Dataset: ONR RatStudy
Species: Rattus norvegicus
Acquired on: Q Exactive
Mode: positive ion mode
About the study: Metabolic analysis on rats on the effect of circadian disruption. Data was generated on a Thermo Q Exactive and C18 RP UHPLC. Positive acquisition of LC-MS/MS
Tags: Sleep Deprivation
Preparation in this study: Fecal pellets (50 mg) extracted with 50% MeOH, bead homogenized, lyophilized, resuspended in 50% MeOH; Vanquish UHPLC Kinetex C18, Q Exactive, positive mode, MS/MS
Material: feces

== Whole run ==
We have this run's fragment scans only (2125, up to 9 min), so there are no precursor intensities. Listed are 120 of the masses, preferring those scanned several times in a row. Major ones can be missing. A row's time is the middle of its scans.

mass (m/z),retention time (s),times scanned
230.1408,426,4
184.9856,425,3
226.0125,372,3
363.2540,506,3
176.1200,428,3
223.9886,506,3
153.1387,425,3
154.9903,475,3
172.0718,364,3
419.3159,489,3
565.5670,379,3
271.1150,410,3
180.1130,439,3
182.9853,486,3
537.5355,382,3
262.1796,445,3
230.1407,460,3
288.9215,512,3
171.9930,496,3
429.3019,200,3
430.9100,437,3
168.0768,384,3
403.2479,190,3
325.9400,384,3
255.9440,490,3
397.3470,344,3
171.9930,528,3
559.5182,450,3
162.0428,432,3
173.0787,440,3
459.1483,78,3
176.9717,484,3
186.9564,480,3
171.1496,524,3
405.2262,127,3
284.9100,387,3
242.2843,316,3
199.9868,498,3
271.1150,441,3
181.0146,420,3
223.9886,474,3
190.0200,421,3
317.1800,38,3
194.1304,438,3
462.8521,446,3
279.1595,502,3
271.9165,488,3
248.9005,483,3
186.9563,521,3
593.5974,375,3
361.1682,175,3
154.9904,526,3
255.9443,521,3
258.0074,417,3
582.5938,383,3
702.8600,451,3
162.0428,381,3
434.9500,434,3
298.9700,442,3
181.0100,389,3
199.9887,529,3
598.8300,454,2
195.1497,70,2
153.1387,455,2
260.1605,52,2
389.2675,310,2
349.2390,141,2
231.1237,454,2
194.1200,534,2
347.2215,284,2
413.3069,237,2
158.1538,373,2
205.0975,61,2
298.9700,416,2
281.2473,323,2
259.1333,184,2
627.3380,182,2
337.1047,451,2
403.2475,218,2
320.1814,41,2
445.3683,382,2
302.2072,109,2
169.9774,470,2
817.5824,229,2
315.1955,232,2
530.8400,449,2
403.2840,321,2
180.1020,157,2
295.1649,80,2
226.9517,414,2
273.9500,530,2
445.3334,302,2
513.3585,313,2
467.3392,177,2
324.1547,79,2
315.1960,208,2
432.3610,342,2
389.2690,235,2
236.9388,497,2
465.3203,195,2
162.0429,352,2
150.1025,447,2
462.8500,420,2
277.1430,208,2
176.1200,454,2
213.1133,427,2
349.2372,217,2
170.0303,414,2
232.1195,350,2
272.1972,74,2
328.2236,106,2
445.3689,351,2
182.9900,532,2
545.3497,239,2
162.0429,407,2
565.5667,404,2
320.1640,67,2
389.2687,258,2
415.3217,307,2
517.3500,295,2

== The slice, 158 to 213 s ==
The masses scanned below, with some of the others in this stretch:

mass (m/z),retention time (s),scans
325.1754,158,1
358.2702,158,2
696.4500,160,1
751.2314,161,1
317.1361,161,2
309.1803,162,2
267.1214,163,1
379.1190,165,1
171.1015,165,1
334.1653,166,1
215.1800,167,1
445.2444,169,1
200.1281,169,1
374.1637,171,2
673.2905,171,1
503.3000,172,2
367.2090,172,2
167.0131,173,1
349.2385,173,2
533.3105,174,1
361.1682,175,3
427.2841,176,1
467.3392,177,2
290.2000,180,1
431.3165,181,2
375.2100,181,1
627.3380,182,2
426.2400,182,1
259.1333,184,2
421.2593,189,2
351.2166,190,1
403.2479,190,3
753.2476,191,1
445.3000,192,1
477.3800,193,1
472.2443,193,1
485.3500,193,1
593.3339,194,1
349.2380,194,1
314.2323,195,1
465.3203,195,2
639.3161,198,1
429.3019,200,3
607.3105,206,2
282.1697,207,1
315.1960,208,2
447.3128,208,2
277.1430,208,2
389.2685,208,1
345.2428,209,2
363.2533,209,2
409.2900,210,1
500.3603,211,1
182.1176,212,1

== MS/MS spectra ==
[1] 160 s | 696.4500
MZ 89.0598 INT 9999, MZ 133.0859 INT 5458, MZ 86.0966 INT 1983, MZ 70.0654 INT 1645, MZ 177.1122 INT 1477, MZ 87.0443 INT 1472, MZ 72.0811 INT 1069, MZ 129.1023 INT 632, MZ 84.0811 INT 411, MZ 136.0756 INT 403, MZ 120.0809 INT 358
Fragments with one fitting formula: 89.0598 C4H9O2+, 87.0443 C4H7O2+, 86.0966 C5H12N+, 72.0811 C4H10N+, 70.0654 C4H8N+. Commonly read as 89.0598 (polyethylene glycol unit), 86.0966 (leucine or isoleucine immonium), 70.0654 (proline immonium), though other structures fit.

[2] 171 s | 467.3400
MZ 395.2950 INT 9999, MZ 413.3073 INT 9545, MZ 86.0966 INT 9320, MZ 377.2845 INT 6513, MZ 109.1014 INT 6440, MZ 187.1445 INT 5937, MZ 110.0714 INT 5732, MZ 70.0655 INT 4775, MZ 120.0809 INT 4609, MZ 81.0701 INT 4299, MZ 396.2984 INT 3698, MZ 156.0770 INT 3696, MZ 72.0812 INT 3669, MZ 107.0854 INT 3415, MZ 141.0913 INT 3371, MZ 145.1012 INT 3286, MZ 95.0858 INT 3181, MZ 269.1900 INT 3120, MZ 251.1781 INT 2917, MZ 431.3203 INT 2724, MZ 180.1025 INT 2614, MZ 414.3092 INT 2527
Mass differences fit 2 H2O to 431.3203, 3 H2O to 413.3073. Fragments with one fitting formula: 145.1012 C11H13+, 120.0809 C8H10N+, 109.1014 C8H13+, 107.0854 C8H11+, 95.0858 C7H11+, 86.0966 C5H12N+, 81.0701 C6H9+, 72.0812 C4H10N+, 70.0655 C4H8N+. Commonly read as 120.0809 (phenylalanine immonium), 86.0966 (leucine or isoleucine immonium), 70.0655 (proline immonium), though other structures fit.

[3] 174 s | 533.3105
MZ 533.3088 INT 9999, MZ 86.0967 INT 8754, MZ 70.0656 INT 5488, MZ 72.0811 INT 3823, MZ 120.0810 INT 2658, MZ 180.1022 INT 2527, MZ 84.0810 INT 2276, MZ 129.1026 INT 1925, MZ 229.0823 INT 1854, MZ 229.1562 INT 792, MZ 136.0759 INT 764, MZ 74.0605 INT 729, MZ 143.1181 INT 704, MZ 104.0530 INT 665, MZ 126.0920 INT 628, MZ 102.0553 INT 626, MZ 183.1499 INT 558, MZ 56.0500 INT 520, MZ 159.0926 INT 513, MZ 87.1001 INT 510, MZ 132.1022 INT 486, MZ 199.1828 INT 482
Fragments with one fitting formula: 129.1026 C6H13N2O+, 126.0920 C7H12NO+, 120.0810 C8H10N+, 102.0553 C4H8NO2+, 86.0967 C5H12N+, 84.0810 C5H10N+, 74.0605 C3H8NO+, 72.0811 C4H10N+, 70.0656 C4H8N+, 56.0500 C3H6N+. Commonly read as 120.0810 (phenylalanine immonium), 86.0967 (leucine or isoleucine immonium), 84.0810 (lysine or pipecolate immonium), though other structures fit.

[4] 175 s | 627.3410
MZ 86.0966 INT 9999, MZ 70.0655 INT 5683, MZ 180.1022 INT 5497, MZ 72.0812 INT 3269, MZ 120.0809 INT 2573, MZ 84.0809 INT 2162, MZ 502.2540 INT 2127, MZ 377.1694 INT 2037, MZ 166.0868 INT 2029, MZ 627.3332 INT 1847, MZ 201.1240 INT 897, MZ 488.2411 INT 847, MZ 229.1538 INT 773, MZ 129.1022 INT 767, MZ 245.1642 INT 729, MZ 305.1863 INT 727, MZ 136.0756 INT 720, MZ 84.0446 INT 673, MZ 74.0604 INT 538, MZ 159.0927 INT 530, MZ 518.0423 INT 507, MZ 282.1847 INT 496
Ion C33H47N4O8+, likely [M+H]+ of C33H46N4O8; structure open. Likely class: Tetrapyrroles and derivatives. This scan alone may not settle the call.
Annotated peaks:
- 627.3332 C33H47N4O8+ (precursor)
- 502.2540 C26H36N3O7+
- 305.1863 C17H25N2O3+
- 282.1847 C19H24NO+
- 245.1642 C15H21N2O+
- 229.1538 C11H21N2O3+
- 201.1240 C9H17N2O3+
- 180.1022 C10H14NO2+
- 166.0868 C9H12NO2+
- 159.0927 C10H11N2+
- 136.0756 C8H10NO+
- 129.1022 C6H13N2O+
- 120.0809 C8H10N+
- 86.0966 C5H12N+
- 84.0809 C5H10N+
- 84.0446 C4H6NO+
- 74.0604 C3H8NO+
- 72.0812 C4H10N+
- 70.0655 C4H8N+

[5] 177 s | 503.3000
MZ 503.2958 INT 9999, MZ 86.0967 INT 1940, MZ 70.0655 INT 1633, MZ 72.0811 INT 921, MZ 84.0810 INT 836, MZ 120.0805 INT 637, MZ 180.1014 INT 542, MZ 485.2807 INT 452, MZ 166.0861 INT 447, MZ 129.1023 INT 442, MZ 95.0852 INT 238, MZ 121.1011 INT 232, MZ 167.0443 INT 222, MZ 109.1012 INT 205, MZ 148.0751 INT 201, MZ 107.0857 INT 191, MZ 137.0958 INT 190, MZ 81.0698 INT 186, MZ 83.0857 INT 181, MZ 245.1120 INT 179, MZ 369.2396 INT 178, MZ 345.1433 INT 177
Fragments with one fitting formula: 121.1011 C9H13+, 120.0805 C8H10N+, 109.1012 C8H13+, 107.0857 C8H11+, 95.0852 C7H11+, 86.0967 C5H12N+, 84.0810 C5H10N+, 83.0857 C6H11+, 81.0698 C6H9+, 72.0811 C4H10N+, 70.0655 C4H8N+. Commonly read as 120.0805 (phenylalanine immonium), 86.0967 (leucine or isoleucine immonium), 84.0810 (lysine or pipecolate immonium), though other structures fit.

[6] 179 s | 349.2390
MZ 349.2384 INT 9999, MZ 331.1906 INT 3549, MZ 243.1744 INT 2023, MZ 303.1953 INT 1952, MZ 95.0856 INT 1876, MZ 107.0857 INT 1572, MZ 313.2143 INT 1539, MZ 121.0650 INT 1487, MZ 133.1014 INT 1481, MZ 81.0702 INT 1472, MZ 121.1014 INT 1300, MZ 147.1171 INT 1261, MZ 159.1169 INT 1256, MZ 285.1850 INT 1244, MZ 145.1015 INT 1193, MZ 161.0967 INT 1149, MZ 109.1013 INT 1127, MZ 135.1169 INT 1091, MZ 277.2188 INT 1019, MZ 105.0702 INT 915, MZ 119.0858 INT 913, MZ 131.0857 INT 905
Ion formula C21H33O4+; adduct and structure open.
Annotated peaks:
- 349.2384 C21H33O4+ (precursor)
- 303.1953 C19H27O3+ loss of C2H6O
- 285.1850 C19H25O2+
- 243.1744 C17H23O+
- 161.0967 C11H13O+
- 159.1169 C12H15+
- 147.1171 C11H15+
- 145.1015 C11H13+
- 135.1169 C10H15+
- 133.1014 C10H13+
- 131.0857 C10H11+
- 121.1014 C9H13+
- 121.0650 C8H9O+
- 119.0858 C9H11+
- 109.1013 C8H13+
- 107.0857 C8H11+
- 105.0702 C8H9+
- 95.0856 C7H11+
- 81.0702 C6H9+

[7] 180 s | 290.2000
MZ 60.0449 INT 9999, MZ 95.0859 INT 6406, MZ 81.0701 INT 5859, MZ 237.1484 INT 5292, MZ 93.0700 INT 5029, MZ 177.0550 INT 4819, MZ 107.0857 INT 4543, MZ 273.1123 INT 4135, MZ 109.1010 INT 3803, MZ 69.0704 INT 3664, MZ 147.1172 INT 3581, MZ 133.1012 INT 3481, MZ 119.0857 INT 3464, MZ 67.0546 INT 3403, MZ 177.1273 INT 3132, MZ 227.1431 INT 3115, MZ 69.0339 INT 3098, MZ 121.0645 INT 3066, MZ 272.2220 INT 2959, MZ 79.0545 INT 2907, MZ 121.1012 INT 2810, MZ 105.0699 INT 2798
Fragments with one fitting formula: 109.1010 C8H13+, 95.0859 C7H11+, 81.0701 C6H9+, 79.0545 C6H7+, 69.0704 C5H9+, 69.0339 C4H5O+, 67.0546 C5H7+, 60.0449 C2H6NO+.

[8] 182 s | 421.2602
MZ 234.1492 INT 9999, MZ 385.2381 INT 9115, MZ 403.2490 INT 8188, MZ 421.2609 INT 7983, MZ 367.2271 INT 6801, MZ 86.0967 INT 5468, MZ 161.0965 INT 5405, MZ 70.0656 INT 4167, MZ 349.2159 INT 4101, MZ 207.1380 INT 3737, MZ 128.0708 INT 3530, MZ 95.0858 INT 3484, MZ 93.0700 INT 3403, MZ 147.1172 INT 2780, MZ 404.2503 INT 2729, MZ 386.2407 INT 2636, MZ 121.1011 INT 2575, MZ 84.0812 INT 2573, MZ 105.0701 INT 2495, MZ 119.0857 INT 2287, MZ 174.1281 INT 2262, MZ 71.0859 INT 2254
Mass differences fit H2O to 403.2490, 2 H2O to 385.2381. Candidate ion formulas, none certain: C25H33N4O2+ 0.64. Top candidate: [M+H]+ of C25H32N4O2. Assuming C25H33N4O2+: fragment formulas: 403.2490 C25H31N4O+, 385.2381 C25H29N4+, 234.1492 C14H20NO2+, 207.1380 C13H19O2+, 174.1281 C12H16N+, 161.0965 C11H13O+, 147.1172 C11H15+, 128.0708 C6H10NO2+, 121.1011 C9H13+, 119.0857 C9H11+, 105.0701 C8H9+, 95.0858 C7H11+, 93.0700 C7H9+, 86.0967 C5H12N+, 84.0812 C5H10N+, 71.0859 C5H11+, 70.0656 C4H8N+.

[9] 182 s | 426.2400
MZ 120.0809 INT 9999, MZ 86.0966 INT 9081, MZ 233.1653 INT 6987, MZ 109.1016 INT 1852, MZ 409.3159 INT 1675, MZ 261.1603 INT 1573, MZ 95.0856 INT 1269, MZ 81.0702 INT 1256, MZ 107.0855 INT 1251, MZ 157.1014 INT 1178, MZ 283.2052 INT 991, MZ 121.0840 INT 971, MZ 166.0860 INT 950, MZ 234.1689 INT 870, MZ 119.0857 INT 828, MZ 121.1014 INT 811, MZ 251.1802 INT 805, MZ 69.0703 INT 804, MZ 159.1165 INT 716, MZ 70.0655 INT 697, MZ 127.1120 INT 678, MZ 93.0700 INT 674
Ion C24H32N3O4+, likely [M+H]+ of C24H31N3O4; structure open. Likely class: Polypeptides.
Candidates for C24H31N3O4 [M+H]+, with the chance of each:
- Phe-Leu-Phe, CC(C)CC(NC(=O)C(N)Cc1ccccc1)C(=O)NC(Cc1ccccc1)C(=O)O, p=0.25
- Leu-Phe-Phe, CC(C)CC(N)C(=O)NC(Cc1ccccc1)C(=O)NC(Cc1ccccc1)C(=O)O, p=0.14
- Phe-Phe-Leu, CC(C)CC(NC(=O)C(Cc1ccccc1)NC(=O)C(N)Cc1ccccc1)C(=O)O, p=0.04
- Phe-Ile-Phe, CCC(C)C(NC(=O)C(N)Cc1ccccc1)C(=O)NC(Cc1ccccc1)C(=O)O, p=0.03
- none of these, p=0.54
Annotated peaks:
- 283.2052 C20H27O+
- 261.1603 C15H21N2O2+
- 251.1802 C19H23+
- 233.1653 C14H21N2O+
- 166.0860 C9H12NO2+
- 159.1165 C12H15+
- 157.1014 C12H13+
- 127.1120 C8H15O+
- 121.1014 C9H13+
- 120.0809 C8H10N+
- 119.0857 C9H11+
- 109.1016 C8H13+
- 107.0855 C8H11+
- 95.0856 C7H11+
- 93.0700 C7H9+
- 86.0966 C5H12N+
- 81.0702 C6H9+
- 70.0655 C4H8N+
- 69.0703 C5H9+

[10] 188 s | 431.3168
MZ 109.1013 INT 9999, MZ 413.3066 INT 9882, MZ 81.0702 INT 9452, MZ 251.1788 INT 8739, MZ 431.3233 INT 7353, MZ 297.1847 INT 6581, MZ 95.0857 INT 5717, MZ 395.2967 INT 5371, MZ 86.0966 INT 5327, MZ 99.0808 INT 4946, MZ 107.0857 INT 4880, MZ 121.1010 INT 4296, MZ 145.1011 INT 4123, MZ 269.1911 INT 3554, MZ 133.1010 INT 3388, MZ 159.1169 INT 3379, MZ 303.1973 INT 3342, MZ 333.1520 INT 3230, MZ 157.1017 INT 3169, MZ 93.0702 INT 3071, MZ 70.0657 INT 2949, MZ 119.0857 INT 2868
Mass differences fit H2O to 413.3066, 2 H2O to 395.2967. Fragments with one fitting formula: 159.1169 C12H15+, 157.1017 C12H13+, 145.1011 C11H13+, 133.1010 C10H13+, 121.1010 C9H13+, 119.0857 C9H11+, 109.1013 C8H13+, 107.0857 C8H11+, 99.0808 C6H11O+, 95.0857 C7H11+, 93.0702 C7H9+, 86.0966 C5H12N+, 81.0702 C6H9+, 70.0657 C4H8N+. Commonly read as 86.0966 (leucine or isoleucine immonium), 70.0657 (proline immonium), though other structures fit.

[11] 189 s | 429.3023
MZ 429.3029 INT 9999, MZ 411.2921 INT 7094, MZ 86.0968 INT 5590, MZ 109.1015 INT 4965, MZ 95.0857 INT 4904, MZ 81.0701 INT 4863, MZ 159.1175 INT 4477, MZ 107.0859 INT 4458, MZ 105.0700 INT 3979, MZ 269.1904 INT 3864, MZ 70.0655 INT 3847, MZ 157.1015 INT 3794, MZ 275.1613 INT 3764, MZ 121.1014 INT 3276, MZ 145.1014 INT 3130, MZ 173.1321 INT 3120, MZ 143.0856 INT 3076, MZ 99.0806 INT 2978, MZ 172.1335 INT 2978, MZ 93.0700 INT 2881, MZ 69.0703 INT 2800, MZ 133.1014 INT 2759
Mass differences fit H2O to 411.2921. Fragments with one fitting formula: 173.1321 C13H17+, 159.1175 C12H15+, 157.1015 C12H13+, 145.1014 C11H13+, 143.0856 C11H11+, 133.1014 C10H13+, 121.1014 C9H13+, 109.1015 C8H13+, 107.0859 C8H11+, 105.0700 C8H9+, 95.0857 C7H11+, 93.0700 C7H9+, 86.0968 C5H12N+, 81.0701 C6H9+, 70.0655 C4H8N+, 69.0703 C5H9+. Commonly read as 86.0968 (leucine or isoleucine immonium), 70.0655 (proline immonium), though other structures fit.

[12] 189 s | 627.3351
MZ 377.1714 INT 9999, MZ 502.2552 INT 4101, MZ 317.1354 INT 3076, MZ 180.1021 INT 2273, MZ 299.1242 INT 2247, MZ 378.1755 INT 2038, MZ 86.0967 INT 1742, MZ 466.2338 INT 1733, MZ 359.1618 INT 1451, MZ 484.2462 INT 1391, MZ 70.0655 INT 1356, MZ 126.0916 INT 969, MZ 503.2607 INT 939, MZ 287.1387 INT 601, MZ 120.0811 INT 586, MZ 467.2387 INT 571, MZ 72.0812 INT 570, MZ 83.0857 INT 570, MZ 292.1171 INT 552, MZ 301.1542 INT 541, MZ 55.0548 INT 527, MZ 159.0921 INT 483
Ion C33H47N4O8+, likely [M+H]+ of C33H46N4O8; structure open.
Annotated peaks:
- 502.2552 C26H36N3O7+
- 466.2338 C26H32N3O5+
- 377.1714 C19H25N2O6+
- 359.1618 C19H23N2O5+
- 317.1354 C13H21N2O7+
- 301.1542 C17H21N2O3+
- 299.1242 C13H19N2O6+
- 292.1171 C15H18NO5+
- 287.1387 C16H19N2O3+
- 180.1021 C10H14NO2+
- 159.0921 C10H11N2+
- 126.0916 C7H12NO+
- 120.0811 C8H10N+
- 86.0967 C5H12N+
- 83.0857 C6H11+
- 72.0812 C4H10N+
- 70.0655 C4H8N+
- 55.0548 C4H7+

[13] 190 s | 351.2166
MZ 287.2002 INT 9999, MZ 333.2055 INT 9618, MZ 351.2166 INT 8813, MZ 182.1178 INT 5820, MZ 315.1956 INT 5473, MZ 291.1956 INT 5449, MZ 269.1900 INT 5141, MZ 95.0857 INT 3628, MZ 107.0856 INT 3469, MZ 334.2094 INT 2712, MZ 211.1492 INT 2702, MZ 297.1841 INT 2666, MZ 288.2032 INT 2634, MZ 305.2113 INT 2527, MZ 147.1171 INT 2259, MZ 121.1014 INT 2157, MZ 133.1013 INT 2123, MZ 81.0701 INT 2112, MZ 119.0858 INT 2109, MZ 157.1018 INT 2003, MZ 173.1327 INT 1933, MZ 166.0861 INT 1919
Ion C20H31O5+, likely [M+H]+ of C20H30O5; structure open.
Annotated peaks:
- 351.2166 C20H31O5+ (precursor)
- 333.2055 C20H29O4+ loss of H2O
- 315.1956 C20H27O3+ loss of 2 H2O
- 305.2113 C19H29O3+ loss of CH2O2
- 297.1841 C20H25O2+ loss of 3 H2O
- 291.1956 C18H27O3+ loss of C2H4O2
- 287.2002 C19H27O2+ loss of CH2O2 + H2O
- 269.1900 C19H25O+
- 173.1327 C13H17+
- 157.1018 C12H13+
- 147.1171 C11H15+
- 133.1013 C10H13+
- 121.1014 C9H13+
- 119.0858 C9H11+
- 107.0856 C8H11+
- 95.0857 C7H11+
- 81.0701 C6H9+

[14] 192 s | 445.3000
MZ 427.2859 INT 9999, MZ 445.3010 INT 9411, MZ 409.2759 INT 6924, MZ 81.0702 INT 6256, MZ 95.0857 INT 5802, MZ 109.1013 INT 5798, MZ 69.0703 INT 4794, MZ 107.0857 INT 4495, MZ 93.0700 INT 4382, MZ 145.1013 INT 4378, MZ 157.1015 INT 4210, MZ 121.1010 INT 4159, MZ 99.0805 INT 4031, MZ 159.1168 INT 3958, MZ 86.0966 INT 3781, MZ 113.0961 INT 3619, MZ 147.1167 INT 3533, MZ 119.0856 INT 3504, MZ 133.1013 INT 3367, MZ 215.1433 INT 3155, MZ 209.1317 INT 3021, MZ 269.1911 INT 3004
Fragments with one fitting formula: 159.1168 C12H15+, 157.1015 C12H13+, 147.1167 C11H15+, 145.1013 C11H13+, 133.1013 C10H13+, 121.1010 C9H13+, 119.0856 C9H11+, 109.1013 C8H13+, 107.0857 C8H11+, 95.0857 C7H11+, 93.0700 C7H9+, 86.0966 C5H12N+, 81.0702 C6H9+, 69.0703 C5H9+. Commonly read as 86.0966 (leucine or isoleucine immonium), though other structures fit.

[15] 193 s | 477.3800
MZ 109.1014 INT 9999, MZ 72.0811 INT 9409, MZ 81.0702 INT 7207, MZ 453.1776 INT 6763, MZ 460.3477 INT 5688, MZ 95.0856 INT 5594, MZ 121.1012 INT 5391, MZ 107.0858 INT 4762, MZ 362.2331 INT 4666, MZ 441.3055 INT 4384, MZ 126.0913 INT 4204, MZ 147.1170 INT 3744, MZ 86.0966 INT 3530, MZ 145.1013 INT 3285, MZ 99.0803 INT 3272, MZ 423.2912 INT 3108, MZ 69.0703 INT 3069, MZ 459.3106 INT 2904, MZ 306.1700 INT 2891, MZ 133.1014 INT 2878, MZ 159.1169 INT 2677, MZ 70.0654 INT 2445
Fragments with one fitting formula: 159.1169 C12H15+, 147.1170 C11H15+, 145.1013 C11H13+, 133.1014 C10H13+, 121.1012 C9H13+, 109.1014 C8H13+, 107.0858 C8H11+, 95.0856 C7H11+, 86.0966 C5H12N+, 81.0702 C6H9+, 72.0811 C4H10N+, 70.0654 C4H8N+, 69.0703 C5H9+. Commonly read as 86.0966 (leucine or isoleucine immonium), 70.0654 (proline immonium), though other structures fit.

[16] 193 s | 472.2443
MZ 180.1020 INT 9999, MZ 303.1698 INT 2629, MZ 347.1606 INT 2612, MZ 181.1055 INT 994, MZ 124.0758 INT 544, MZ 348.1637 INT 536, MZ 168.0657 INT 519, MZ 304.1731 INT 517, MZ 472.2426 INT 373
Tentative composition C25H34N3O6+. Another ion of the same compound would help confirm this.
Annotated peaks:
- 472.2426 C25H34N3O6+ (precursor)
- 347.1606 C18H23N2O5+
- 303.1698 C17H23N2O3+
- 180.1020 C10H14NO2+
- 168.0657 C8H10NO3+
- 124.0758 C7H10NO+

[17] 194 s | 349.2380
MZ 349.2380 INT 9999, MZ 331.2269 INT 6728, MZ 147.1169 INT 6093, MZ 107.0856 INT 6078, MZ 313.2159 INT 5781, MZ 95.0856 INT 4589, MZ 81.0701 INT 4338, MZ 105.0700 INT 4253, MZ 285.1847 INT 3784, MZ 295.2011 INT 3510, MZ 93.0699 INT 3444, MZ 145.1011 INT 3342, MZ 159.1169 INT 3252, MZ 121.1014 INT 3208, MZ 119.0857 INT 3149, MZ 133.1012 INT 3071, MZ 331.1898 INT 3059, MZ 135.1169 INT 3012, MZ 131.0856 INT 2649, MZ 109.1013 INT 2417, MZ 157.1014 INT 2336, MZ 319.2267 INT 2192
[M+H]+ of C21H32O4; a weak lead is Alfadolone, CC12CC(=O)C3C(CCC4CC(O)CCC43C)C1CCC2C(=O)CO or something close to it.
Candidates for C21H32O4 [M+H]+, with the chance of each:
- Alfadolone, CC12CC(=O)C3C(CCC4CC(O)CCC43C)C1CCC2C(=O)CO, p=0.46
- CC(=O)C1(O)CCC2C3CCC4CC(O)CCC4(C)C3C(=O)CC21C, p=0.20
- CC(=O)C1CCC2C3CCC4CC(O)C(O)CC4(C)C3C(=O)CC12C, p=0.07
- none of these, p=0.27
Annotated peaks:
- 349.2380 C21H33O4+ (precursor)
- 331.2269 C21H31O3+ loss of H2O
- 319.2267 C20H31O3+ loss of CH2O
- 313.2159 C21H29O2+ loss of 2 H2O
- 285.1847 C19H25O2+
- 159.1169 C12H15+
- 157.1014 C12H13+
- 147.1169 C11H15+
- 145.1011 C11H13+
- 135.1169 C10H15+
- 133.1012 C10H13+
- 131.0856 C10H11+
- 121.1014 C9H13+
- 119.0857 C9H11+
- 109.1013 C8H13+
- 107.0856 C8H11+
- 105.0700 C8H9+
- 95.0856 C7H11+
- 93.0699 C7H9+
- 81.0701 C6H9+

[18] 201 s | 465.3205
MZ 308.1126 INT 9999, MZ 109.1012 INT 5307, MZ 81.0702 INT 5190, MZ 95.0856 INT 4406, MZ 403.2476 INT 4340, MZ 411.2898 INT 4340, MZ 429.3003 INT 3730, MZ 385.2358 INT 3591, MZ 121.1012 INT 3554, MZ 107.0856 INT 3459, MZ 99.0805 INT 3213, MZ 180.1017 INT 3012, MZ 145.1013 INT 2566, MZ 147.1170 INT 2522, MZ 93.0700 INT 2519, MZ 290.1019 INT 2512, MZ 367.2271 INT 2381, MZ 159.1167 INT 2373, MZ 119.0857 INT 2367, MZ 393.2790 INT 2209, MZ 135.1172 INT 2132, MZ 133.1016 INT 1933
Ion formula C27H45O6+; adduct and structure open. This scan alone may not settle the call.
Annotated peaks:
- 429.3003 C27H41O4+ loss of 2 H2O
- 411.2898 C27H39O3+ loss of 3 H2O
- 403.2476 C24H35O5+
- 393.2790 C27H37O2+
- 385.2358 C24H33O4+
- 367.2271 C24H31O3+
- 159.1167 C12H15+
- 147.1170 C11H15+
- 145.1013 C11H13+
- 135.1172 C10H15+
- 133.1016 C10H13+
- 121.1012 C9H13+
- 119.0857 C9H11+
- 109.1012 C8H13+
- 107.0856 C8H11+
- 99.0805 C6H11O+
- 95.0856 C7H11+
- 93.0700 C7H9+
- 81.0702 C6H9+

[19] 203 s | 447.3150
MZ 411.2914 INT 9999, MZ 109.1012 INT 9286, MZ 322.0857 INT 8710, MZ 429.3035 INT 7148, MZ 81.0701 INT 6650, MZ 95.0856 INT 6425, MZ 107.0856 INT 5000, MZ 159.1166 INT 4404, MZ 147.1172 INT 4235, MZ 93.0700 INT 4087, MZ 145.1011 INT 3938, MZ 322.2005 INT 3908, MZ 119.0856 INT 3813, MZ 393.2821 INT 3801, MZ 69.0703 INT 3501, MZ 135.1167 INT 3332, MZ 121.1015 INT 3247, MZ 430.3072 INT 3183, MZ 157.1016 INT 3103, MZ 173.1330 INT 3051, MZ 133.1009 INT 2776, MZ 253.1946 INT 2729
Mass differences fit H2O to 429.3035, 3 H2O to 393.2821. Fragments with one fitting formula: 173.1330 C13H17+, 159.1166 C12H15+, 157.1016 C12H13+, 147.1172 C11H15+, 145.1011 C11H13+, 135.1167 C10H15+, 133.1009 C10H13+, 121.1015 C9H13+, 119.0856 C9H11+, 109.1012 C8H13+, 107.0856 C8H11+, 95.0856 C7H11+, 93.0700 C7H9+, 81.0701 C6H9+, 69.0703 C5H9+.

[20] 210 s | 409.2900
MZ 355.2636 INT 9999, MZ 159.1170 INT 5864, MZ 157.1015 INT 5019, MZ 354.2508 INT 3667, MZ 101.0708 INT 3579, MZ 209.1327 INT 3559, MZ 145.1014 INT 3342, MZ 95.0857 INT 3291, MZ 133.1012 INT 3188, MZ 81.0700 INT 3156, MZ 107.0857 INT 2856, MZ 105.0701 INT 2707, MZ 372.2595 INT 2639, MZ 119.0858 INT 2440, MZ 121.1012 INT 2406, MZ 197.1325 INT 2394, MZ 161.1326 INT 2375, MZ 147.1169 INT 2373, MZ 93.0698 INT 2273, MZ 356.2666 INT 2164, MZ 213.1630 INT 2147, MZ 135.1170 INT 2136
Fragments with one fitting formula: 161.1326 C12H17+, 159.1170 C12H15+, 157.1015 C12H13+, 147.1169 C11H15+, 145.1014 C11H13+, 135.1170 C10H15+, 133.1012 C10H13+, 121.1012 C9H13+, 119.0858 C9H11+, 107.0857 C8H11+, 105.0701 C8H9+, 101.0708 C4H9N2O+, 95.0857 C7H11+, 93.0698 C7H9+, 81.0700 C6H9+.

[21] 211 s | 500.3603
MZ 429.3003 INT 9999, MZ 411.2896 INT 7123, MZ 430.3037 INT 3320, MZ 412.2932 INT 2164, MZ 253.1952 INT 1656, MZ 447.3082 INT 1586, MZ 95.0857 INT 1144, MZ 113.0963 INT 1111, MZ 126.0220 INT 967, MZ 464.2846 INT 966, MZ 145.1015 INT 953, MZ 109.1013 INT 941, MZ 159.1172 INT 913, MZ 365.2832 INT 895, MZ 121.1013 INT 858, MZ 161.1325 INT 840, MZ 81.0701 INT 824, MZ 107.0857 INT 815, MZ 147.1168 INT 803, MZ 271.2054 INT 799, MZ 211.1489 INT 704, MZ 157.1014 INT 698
[M+NH4]+ of C27H46O7; a weak lead is CC(CCC(=O)C(O)C(O)CO)C1CCC2C3C(O)CC4CC(O)CCC4(C)C3CC(O)C12C or something close to it. Likely class: Steroids and steroid derivatives.
Annotated peaks:
- 447.3082 C27H43O5+ loss of 2 H2O + NH3
- 429.3003 C27H41O4+
- 411.2896 C27H39O3+
- 365.2832 C26H37O+
- 271.2054 C19H27O+
- 253.1952 C19H25+
- 211.1489 C16H19+
- 161.1325 C12H17+
- 159.1172 C12H15+
- 157.1014 C12H13+
- 147.1168 C11H15+
- 145.1015 C11H13+
- 121.1013 C9H13+
- 113.0963 C7H13O+
- 109.1013 C8H13+
- 107.0857 C8H11+
- 95.0857 C7H11+
- 81.0701 C6H9+

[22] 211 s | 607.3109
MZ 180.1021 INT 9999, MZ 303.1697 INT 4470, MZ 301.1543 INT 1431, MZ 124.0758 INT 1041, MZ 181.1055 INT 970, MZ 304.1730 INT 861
Tentative composition C33H43N4O7+. Likely class: Tetrapyrroles and derivatives.
Annotated peaks:
- 303.1697 C17H23N2O3+
- 301.1543 C17H21N2O3+
- 180.1021 C10H14NO2+
- 124.0758 C7H10NO+

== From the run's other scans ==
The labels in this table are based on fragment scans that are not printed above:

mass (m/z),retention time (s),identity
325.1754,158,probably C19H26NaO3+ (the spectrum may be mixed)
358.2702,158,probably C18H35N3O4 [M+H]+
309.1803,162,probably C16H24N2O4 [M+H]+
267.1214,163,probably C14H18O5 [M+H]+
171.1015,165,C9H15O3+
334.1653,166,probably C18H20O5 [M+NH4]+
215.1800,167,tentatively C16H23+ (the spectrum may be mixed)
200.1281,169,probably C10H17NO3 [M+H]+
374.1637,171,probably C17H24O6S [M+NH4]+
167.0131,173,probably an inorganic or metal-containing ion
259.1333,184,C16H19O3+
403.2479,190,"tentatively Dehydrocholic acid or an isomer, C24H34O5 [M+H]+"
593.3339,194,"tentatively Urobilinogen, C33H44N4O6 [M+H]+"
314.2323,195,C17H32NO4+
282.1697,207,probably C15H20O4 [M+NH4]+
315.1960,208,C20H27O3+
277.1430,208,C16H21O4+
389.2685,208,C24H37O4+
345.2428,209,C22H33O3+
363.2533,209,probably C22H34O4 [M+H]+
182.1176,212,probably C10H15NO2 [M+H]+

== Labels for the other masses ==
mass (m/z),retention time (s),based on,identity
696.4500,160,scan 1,unlabelled
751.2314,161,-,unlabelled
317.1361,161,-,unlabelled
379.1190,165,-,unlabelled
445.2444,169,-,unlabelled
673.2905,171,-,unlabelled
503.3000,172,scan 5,unlabelled
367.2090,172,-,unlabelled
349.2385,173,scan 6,C21H33O4+
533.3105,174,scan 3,unlabelled
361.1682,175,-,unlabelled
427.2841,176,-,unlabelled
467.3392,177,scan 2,unlabelled
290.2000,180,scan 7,unlabelled
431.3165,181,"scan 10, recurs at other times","unlabelled (perhaps background, or a peak's tail)"
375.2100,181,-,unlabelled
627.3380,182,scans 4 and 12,probably C33H46N4O8 [M+H]+
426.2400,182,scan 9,probably C24H31N3O4 [M+H]+
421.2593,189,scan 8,unlabelled
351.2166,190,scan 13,probably C20H30O5 [M+H]+
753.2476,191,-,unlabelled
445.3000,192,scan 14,unlabelled
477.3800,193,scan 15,unlabelled
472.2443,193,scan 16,tentatively C25H34N3O6+
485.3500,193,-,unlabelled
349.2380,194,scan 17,"tentatively Alfadolone or an isomer, C21H32O4 [M+H]+"
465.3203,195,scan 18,probably C27H45O6+
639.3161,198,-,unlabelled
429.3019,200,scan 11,unlabelled
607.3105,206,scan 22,tentatively C33H43N4O7+
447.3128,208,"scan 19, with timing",probably [M+H-2H2O]+ of the molecule that gives 500.3603 (C27H46O7)
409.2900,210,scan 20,unlabelled
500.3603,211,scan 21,"tentatively CC(CCC(=O)C(O)C(O)CO)C1CCC2C3C(O)CC4CC(O)CCC4(C)C3CC(O)C12C or an isomer, C27H46O7 [M+NH4]+"

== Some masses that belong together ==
- At 211 s, 2 masses probably come from one molecule, tentatively CC(CCC(=O)C(O)C(O)CO)C1CCC2C3C(O)CC4CC(O)CCC4(C)C3CC(O)C12C or an isomer (C27H46O7): 500.3603 [M+NH4]+ and 447.3128 [M+H-2H2O]+.